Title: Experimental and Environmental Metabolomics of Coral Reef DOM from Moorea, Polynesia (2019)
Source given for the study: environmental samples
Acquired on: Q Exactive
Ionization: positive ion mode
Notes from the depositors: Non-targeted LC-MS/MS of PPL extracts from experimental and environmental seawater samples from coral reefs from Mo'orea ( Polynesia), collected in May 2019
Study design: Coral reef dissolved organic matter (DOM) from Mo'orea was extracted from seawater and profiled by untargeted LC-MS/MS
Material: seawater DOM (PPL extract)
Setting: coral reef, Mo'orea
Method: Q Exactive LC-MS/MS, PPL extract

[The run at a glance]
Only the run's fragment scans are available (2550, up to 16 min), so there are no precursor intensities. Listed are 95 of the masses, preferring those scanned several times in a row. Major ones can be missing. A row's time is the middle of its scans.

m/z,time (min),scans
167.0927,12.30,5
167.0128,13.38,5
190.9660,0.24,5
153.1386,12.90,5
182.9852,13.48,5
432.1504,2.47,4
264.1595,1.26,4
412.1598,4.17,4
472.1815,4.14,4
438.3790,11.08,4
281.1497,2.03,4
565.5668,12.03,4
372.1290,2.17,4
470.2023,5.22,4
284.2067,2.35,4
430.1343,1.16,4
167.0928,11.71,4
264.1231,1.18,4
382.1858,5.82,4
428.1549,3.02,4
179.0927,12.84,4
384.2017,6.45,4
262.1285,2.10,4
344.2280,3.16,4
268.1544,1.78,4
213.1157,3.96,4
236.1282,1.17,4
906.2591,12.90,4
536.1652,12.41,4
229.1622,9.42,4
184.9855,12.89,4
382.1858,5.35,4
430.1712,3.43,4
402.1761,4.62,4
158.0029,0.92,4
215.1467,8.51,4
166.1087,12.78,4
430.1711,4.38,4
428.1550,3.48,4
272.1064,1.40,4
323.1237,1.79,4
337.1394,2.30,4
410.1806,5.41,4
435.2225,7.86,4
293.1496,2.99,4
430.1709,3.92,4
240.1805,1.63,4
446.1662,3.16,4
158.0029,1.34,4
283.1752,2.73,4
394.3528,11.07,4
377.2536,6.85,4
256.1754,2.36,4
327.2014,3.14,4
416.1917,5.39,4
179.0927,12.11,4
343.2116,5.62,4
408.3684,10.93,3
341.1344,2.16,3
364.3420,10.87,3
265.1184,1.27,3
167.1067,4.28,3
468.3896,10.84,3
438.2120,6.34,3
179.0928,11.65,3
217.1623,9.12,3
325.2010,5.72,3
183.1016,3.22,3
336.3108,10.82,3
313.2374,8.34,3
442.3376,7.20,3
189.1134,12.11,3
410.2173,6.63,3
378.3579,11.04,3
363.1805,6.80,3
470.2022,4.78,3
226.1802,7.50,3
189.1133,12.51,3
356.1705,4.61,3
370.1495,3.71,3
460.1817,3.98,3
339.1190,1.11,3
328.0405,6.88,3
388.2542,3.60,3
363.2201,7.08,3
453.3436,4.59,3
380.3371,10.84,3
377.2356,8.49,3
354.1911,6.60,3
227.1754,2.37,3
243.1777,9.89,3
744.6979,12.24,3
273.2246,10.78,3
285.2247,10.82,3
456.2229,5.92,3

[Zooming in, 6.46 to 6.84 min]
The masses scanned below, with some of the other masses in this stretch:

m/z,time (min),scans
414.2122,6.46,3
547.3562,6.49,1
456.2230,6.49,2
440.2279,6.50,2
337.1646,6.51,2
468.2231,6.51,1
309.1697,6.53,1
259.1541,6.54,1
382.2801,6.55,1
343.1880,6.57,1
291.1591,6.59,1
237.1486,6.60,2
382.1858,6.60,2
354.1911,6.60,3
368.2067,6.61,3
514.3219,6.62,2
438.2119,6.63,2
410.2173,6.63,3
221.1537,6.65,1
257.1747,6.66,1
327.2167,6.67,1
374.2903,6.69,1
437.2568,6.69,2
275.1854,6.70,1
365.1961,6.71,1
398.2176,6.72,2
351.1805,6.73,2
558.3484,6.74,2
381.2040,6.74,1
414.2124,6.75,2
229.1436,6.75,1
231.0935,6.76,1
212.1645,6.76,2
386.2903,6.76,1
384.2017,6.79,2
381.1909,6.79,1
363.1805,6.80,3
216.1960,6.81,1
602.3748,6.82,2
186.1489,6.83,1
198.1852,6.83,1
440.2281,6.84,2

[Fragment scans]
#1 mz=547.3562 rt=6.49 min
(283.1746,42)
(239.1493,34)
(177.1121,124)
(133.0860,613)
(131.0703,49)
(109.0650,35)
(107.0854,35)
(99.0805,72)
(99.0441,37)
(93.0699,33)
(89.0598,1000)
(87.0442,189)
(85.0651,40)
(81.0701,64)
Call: Low-mass fragments fit 133.0860 C6H13O3+, 99.0805 C6H11O+, 89.0598 C4H9O2+, 87.0442 C4H7O2+, 81.0701 C6H9+.

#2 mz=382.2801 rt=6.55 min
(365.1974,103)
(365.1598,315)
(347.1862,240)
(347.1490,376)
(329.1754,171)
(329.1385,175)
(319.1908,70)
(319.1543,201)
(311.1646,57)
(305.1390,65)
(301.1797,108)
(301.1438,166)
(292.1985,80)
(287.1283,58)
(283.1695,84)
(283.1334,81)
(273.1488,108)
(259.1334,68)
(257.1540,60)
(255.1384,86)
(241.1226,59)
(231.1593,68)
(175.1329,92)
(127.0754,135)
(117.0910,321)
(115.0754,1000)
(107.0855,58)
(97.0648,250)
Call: Ion C18H40NO7+, likely [M+NH4]+ of C18H36O7; structure open. Much of the strong signal is not assigned to this ion.

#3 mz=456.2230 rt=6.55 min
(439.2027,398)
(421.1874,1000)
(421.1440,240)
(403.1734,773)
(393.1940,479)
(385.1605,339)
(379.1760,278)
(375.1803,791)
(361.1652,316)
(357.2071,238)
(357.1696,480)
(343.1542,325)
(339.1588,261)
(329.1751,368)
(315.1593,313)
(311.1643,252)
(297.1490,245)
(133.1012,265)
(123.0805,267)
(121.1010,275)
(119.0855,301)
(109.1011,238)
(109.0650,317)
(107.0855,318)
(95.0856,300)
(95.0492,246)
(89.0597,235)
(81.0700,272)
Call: Composition C22H34NO9+; not identified further. Confidence 0.99.

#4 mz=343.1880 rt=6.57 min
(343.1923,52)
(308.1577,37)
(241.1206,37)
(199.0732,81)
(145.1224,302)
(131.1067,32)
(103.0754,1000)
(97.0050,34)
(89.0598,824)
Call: Best ion formula, uncertain: C17H23N6O2+. This spectrum alone may not be enough to confirm it. Confidence 0.68.
Candidates for C17H22N6O2 [M+H]+, with the chance of each: 25% NC(N)=NCCCC1NC(=O)C(Cc2c[nH]c3ccccc23)NC1=O | 75% other

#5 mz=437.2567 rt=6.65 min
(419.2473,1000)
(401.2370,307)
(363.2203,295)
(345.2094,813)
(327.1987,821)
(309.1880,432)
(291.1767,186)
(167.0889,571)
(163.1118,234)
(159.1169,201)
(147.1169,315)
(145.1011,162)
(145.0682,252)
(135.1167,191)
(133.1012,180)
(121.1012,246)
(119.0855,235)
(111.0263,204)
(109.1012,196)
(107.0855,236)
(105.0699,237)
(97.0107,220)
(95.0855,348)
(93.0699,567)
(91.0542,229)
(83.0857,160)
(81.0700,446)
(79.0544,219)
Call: Best ion formula, uncertain: C21H41O7S+. Confidence 0.53.

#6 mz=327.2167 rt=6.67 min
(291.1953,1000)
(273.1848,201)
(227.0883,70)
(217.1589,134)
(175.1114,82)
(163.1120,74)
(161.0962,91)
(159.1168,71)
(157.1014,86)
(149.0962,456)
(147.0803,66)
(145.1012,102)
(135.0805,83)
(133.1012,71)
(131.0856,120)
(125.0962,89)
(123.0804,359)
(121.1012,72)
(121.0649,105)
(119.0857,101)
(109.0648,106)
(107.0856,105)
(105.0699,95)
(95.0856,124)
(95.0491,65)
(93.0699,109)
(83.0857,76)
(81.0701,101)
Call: Peaks explained: 291.1953 C18H27O3+, 149.0962 C10H13O+. Ion C18H31O5+, likely [M+H]+ of C18H30O5; structure open. Confidence 0.87.

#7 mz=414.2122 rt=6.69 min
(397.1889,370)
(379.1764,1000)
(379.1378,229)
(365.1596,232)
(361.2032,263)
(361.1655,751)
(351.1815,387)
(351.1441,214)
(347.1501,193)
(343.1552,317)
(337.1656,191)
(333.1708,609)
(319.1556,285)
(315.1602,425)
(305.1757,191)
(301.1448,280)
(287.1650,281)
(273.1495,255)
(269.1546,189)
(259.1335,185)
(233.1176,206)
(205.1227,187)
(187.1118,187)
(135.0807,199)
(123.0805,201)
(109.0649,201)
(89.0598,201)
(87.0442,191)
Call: Peaks explained: 379.1764 C20H27O7+, 361.1655 C20H25O6+, 333.1708 C19H25O5+, 315.1602 C19H23O4+. Ion C20H32NO8+, likely [M+NH4]+ of C20H28O8; structure open. Confidence 0.89.

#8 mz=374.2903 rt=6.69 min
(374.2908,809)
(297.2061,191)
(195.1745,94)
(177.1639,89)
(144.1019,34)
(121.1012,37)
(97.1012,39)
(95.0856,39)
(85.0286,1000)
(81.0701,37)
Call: acylcarnitine; CAR 13:0;O; C20H39NO5; [M+H]+.

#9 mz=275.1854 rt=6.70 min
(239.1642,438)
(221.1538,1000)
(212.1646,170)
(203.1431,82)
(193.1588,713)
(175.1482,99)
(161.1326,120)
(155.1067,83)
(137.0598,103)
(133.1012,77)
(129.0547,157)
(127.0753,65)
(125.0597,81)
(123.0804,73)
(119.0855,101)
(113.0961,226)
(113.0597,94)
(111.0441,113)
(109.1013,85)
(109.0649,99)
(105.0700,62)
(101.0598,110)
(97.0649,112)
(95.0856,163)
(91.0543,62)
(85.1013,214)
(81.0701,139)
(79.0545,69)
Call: Fragment formulas: 239.1642 C14H23O3+, 221.1538 C14H21O2+, 193.1588 C13H21O+. Ion C14H27O5+, likely [M+H]+ of C14H26O5; structure open. Confidence 0.99.

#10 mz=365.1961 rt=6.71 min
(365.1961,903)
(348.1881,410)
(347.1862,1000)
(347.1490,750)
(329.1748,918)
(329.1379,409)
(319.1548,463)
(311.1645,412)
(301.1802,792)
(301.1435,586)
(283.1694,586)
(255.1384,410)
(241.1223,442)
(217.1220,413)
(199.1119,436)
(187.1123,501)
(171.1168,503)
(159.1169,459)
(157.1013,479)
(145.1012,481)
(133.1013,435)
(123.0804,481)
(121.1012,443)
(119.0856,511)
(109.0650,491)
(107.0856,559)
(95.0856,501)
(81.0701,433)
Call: Assigned product ions: 347.1862 C20H27O5+, 329.1748 C20H25O4+. Composition C20H29O6+; not identified further. Confidence 1.00.

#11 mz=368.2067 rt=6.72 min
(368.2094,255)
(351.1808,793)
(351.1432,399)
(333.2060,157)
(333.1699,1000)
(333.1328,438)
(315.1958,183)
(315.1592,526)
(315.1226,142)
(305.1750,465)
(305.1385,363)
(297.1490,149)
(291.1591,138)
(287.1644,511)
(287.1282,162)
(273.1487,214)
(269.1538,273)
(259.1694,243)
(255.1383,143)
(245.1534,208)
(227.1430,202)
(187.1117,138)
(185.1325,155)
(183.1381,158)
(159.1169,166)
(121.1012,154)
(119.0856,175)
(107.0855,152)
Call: Peaks explained: 351.1808 C19H27O6+, 333.1699 C19H25O5+. Ion C19H30NO6+, likely [M+NH4]+ of C19H26O6; structure open. Confidence 0.99.

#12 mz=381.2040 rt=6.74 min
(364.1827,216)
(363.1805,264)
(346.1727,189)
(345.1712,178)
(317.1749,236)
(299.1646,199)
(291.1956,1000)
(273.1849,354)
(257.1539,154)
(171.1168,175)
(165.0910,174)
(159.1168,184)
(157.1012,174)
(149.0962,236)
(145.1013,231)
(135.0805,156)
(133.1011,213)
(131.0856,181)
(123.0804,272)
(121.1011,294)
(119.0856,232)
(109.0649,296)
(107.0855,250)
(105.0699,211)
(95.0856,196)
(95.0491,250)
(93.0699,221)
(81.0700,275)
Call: Composition C22H30NaO4+; not identified further. This ion alone may not settle the call. Confidence 0.91.

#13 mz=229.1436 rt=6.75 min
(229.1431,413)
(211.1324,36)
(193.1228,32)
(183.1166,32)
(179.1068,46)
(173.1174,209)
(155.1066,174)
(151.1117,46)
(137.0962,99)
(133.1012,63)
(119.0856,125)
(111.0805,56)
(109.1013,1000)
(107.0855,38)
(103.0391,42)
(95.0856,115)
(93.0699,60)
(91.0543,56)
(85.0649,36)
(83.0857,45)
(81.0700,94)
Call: Peaks explained: 173.1174 C9H17O3+, 109.1013 C8H13+. Ion C12H21O4+, likely [M+H]+ of C12H20O4; structure open. Confidence 0.89.

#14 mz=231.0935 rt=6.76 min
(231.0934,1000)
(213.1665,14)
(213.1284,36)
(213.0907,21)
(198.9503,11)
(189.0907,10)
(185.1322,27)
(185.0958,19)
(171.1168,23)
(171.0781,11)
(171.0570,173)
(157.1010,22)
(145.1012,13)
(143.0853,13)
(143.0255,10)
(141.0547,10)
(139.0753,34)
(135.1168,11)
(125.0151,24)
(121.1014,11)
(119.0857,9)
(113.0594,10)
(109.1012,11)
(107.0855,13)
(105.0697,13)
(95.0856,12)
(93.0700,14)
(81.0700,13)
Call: Best ion formula, uncertain: C14H16OP+. This scan alone may not settle the call.

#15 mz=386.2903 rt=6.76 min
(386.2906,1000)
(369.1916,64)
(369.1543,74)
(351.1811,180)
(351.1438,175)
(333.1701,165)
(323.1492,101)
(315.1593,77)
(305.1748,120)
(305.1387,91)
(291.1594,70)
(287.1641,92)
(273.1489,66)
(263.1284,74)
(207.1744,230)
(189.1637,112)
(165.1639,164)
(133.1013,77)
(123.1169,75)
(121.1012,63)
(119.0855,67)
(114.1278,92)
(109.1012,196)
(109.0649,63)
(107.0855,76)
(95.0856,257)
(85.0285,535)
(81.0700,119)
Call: Tentatively the lipid CAR 14:1;O (C21H39NO5, [M+H]+). Confidence 0.68.

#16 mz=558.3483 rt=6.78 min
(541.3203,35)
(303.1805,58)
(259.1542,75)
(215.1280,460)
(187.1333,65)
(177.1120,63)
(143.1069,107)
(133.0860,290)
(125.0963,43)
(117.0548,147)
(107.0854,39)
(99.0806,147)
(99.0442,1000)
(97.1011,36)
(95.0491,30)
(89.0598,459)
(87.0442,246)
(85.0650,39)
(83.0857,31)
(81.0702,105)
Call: Fragments: 215.1280 C11H19O4+, 99.0442 C5H7O2+, 89.0598 C4H9O2+. Ion C25H52NO12+, likely [M+NH4]+ of C25H48O12; structure open. Confidence 0.95.

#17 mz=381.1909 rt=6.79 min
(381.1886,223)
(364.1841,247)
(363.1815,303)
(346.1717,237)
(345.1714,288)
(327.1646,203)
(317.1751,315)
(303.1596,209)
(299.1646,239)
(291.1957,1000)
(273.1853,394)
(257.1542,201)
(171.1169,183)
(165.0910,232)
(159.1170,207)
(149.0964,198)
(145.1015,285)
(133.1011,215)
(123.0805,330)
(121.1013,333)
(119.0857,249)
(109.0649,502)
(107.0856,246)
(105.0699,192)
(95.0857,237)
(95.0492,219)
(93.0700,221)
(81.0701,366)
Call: Assigned product ions: 291.1957 C18H27O3+, 273.1853 C18H25O2+, 109.0649 C7H9O+, 81.0701 C6H9+. Best ion formula, uncertain: C20H29O7+. Confidence 0.88.

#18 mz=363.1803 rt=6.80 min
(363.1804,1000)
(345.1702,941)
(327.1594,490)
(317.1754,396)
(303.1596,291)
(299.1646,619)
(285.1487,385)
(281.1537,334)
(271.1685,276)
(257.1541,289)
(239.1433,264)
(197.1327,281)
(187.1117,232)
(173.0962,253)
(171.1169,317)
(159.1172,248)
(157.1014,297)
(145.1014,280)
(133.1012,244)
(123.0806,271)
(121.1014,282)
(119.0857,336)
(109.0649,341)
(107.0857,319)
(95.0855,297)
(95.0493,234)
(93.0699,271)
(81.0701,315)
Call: Assigned product ions: 345.1702 C20H25O5+, 327.1594 C20H23O4+, 299.1646 C19H23O3+. Composition C20H27O6+; not identified further. Confidence 1.00.

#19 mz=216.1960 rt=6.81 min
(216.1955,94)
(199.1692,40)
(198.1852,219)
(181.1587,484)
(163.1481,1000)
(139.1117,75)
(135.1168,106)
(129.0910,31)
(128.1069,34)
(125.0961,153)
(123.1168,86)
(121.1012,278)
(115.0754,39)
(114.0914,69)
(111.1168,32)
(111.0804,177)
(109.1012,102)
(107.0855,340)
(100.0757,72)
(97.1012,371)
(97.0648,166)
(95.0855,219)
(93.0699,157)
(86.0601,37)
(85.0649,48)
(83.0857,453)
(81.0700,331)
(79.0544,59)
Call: Fragment formulas: 181.1587 C12H21O+, 163.1481 C12H19+. Composition C12H26NO2+; not identified further. Confidence 1.00.

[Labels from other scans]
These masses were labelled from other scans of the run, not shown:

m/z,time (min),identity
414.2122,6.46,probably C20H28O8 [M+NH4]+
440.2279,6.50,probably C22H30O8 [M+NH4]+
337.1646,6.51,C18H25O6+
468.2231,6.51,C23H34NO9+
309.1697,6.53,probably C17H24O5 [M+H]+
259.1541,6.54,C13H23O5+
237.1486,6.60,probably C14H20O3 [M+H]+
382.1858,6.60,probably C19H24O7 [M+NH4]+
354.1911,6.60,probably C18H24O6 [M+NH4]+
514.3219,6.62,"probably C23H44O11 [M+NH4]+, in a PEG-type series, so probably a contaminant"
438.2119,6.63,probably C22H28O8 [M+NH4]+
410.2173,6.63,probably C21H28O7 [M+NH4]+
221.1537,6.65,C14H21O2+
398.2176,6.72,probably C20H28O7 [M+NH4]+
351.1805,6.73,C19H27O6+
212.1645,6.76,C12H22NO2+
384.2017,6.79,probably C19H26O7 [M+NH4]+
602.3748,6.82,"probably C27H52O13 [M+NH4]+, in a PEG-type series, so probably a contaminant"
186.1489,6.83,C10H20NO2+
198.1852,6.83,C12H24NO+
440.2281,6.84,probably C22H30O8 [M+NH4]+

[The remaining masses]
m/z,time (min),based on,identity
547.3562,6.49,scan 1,not assigned
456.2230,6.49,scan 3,C22H34NO9+
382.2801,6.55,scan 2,probably C18H36O7 [M+NH4]+ (the spectrum may be mixed)
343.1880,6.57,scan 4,tentatively C17H23N6O2+
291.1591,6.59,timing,probably [M+H-H2O]+ of the molecule that gives 309.1697 (C17H24O5)
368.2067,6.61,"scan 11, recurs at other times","probably C19H26O6 [M+NH4]+ (perhaps background, or a peak's tail)"
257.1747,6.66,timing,probably [M+H-H2O]+ of the molecule that gives 275.1854 (C14H26O5)
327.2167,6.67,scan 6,probably C18H30O5 [M+H]+
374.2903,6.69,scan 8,"CAR 13:0;O, C20H39NO5 [M+H]+"
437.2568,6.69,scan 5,tentatively C21H41O7S+
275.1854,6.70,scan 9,probably C14H26O5 [M+H]+
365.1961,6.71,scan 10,C20H29O6+
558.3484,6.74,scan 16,"probably C25H48O12 [M+NH4]+, in a PEG-type series, so probably a contaminant"
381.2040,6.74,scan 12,probably C22H30NaO4+
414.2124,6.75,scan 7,probably C20H28O8 [M+NH4]+
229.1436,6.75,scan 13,probably C12H20O4 [M+H]+
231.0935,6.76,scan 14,tentatively C14H16OP+
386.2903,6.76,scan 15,"tentatively CAR 14:1;O, C21H39NO5 [M+H]+"
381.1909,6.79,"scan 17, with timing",probably [M+H]+ of the molecule that gives 398.2176 (C20H28O7)
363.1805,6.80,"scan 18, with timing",probably [M+H-H2O]+ of the molecule that gives 398.2176 (C20H28O7)
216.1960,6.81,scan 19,C12H26NO2+

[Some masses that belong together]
- At 6.53 min, 2 masses probably come from one molecule, C17H24O5: 309.1697 [M+H]+ and 291.1591 [M+H-H2O]+.
- At 6.70 min, 2 masses probably come from one molecule, C14H26O5: 275.1854 [M+H]+ and 257.1747 [M+H-H2O]+.
- At 6.72 min, 3 masses probably come from one molecule, C20H28O7: 398.2176 [M+NH4]+, 381.1909 [M+H]+ and 363.1805 [M+H-H2O]+.